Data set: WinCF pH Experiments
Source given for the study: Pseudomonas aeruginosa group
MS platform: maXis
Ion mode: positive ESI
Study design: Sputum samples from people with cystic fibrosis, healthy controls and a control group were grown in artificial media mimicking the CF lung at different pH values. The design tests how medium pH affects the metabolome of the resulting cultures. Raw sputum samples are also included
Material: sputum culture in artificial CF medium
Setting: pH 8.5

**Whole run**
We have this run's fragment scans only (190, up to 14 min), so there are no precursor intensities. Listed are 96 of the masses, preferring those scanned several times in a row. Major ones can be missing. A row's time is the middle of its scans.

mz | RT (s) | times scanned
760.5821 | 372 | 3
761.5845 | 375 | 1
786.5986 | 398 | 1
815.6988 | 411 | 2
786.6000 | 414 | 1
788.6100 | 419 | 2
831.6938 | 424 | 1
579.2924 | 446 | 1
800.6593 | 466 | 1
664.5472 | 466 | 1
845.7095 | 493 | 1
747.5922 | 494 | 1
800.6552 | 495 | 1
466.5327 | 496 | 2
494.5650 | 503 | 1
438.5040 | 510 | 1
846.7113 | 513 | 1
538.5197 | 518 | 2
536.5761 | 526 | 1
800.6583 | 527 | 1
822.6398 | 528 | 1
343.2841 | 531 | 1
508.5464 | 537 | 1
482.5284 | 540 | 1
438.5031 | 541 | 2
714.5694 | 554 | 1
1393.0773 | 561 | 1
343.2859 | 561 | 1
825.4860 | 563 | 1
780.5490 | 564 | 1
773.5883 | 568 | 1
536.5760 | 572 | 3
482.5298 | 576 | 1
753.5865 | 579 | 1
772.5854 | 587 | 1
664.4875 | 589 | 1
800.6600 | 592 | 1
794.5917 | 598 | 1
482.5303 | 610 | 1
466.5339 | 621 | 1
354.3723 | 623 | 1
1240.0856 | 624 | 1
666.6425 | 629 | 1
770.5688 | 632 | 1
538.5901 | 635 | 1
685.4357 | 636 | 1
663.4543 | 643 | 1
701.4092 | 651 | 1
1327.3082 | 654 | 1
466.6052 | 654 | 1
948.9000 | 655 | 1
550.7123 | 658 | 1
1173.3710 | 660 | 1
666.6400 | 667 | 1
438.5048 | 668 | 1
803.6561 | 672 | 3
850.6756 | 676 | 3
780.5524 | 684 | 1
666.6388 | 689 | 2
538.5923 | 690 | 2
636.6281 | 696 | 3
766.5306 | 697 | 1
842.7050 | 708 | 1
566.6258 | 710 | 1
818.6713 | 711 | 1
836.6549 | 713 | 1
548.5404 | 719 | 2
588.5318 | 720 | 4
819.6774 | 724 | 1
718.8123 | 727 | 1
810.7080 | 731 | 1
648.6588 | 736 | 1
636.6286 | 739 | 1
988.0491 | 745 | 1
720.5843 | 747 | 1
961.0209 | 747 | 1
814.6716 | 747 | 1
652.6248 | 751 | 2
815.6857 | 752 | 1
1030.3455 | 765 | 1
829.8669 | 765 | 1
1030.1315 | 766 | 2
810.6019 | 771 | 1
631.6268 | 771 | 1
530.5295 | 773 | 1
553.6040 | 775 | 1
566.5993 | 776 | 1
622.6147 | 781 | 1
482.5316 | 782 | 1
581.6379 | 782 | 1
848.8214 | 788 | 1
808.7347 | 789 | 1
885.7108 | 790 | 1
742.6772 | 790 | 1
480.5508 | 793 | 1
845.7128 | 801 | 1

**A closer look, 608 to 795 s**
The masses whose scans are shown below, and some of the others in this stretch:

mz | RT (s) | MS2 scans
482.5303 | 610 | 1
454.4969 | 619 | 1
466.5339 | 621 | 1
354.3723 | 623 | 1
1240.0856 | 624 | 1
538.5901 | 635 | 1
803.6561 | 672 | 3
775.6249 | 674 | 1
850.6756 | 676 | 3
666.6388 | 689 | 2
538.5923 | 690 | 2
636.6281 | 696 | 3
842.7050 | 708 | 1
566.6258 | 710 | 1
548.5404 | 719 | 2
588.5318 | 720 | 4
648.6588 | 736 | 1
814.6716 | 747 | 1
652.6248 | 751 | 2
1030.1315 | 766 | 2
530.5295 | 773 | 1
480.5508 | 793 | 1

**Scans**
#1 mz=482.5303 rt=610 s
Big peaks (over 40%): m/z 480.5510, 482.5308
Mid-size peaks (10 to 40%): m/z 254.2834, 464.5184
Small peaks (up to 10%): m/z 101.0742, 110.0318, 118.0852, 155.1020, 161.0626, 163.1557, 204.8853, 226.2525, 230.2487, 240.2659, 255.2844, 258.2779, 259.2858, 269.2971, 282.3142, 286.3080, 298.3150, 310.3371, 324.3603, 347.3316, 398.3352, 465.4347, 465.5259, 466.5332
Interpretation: Likely formula C32H67NO ([M+H]+, ion C32H68NO+).

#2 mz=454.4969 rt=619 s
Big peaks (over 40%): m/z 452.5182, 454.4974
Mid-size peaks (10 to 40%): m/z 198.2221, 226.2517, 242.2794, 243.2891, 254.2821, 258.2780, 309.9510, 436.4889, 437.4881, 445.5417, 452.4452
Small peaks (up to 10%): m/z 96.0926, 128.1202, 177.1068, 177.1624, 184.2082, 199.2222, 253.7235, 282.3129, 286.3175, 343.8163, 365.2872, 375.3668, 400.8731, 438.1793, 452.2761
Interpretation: Ion formula C30H64NO+; adduct and structure open. A better scan would help confirm this.

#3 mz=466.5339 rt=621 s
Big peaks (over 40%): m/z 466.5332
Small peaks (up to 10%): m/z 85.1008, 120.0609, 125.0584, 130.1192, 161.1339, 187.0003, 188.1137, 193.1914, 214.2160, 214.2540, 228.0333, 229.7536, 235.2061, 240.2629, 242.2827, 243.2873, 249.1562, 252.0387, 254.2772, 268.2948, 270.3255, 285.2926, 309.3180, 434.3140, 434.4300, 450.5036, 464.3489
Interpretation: Ion formula probably C32H68N+.

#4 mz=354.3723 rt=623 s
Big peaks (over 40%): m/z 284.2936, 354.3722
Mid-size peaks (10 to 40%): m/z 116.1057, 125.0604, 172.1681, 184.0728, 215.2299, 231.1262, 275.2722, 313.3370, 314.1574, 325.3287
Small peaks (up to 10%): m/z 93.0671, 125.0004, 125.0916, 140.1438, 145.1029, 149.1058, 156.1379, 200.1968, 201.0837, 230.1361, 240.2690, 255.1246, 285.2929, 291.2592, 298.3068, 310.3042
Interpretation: Likely formula C23H47NO ([M+H]+, ion C23H48NO+).

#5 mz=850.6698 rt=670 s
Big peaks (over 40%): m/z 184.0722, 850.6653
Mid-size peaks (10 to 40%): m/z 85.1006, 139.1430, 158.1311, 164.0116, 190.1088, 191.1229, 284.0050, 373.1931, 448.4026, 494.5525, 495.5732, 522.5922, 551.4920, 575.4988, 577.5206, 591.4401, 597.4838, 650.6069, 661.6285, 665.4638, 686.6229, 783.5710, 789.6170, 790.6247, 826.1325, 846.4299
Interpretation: Lipid: PC O-42:5 (C50H92NO7P, [M+H]+).
Annotated peaks: 85.1006: C6H13+; 575.4988: C37H67O4+; 577.5206: C37H69O4+; 650.6069: C41H80NO4+; 789.6170: C48H86O6P+; 790.6247: C48H87O6P+•; 850.6653: C50H93NO7P+ precursor

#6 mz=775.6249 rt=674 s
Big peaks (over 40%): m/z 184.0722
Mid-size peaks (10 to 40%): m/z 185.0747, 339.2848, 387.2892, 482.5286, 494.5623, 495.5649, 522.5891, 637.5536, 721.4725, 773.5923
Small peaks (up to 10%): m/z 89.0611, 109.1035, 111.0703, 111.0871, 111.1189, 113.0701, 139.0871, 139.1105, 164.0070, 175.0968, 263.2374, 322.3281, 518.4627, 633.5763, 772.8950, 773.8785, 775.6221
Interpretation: Fragments with one fitting formula: 139.0871 C7H11N2O+, 113.0701 C5H9N2O+.

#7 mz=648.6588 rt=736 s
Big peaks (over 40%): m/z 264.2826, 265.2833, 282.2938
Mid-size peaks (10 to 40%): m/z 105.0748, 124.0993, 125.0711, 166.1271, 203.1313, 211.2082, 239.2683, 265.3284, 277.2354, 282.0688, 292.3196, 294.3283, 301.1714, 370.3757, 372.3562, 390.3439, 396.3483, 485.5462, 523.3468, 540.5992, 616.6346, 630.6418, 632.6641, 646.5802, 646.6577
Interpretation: Mass differences fit CH4O to 616.6346. Fragments with one fitting formula: 125.0711 C6H9N2O+.

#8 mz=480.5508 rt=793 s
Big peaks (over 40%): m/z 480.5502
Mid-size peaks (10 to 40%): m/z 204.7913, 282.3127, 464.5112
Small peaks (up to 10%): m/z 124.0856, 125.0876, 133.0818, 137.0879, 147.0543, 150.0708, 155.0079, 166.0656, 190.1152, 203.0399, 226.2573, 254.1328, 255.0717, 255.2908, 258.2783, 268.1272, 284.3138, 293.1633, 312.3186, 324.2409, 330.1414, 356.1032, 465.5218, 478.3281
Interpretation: Ion formula probably C33H70N+.

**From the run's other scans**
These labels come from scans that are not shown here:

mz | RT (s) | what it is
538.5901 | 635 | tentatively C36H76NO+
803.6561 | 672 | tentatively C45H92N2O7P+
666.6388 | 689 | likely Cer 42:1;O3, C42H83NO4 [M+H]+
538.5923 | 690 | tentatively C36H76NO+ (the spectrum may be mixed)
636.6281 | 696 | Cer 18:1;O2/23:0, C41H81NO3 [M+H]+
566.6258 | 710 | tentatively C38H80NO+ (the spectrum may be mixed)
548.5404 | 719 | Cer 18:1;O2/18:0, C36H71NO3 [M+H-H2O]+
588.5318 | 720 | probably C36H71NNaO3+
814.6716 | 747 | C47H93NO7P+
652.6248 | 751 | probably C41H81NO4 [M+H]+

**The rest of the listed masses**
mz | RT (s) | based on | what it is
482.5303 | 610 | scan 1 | probably C32H67NO [M+H]+
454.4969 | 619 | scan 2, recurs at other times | probably C30H64NO+ (perhaps background, or a peak's tail)
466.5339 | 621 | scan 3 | tentatively C32H68N+
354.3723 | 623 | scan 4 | probably C23H47NO [M+H]+
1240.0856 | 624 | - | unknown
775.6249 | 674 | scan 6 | unknown
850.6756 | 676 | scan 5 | PC O-42:5, C50H92NO7P [M+H]+
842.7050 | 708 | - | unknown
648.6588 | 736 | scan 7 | unknown
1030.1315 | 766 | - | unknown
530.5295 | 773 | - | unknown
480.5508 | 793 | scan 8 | tentatively C33H70N+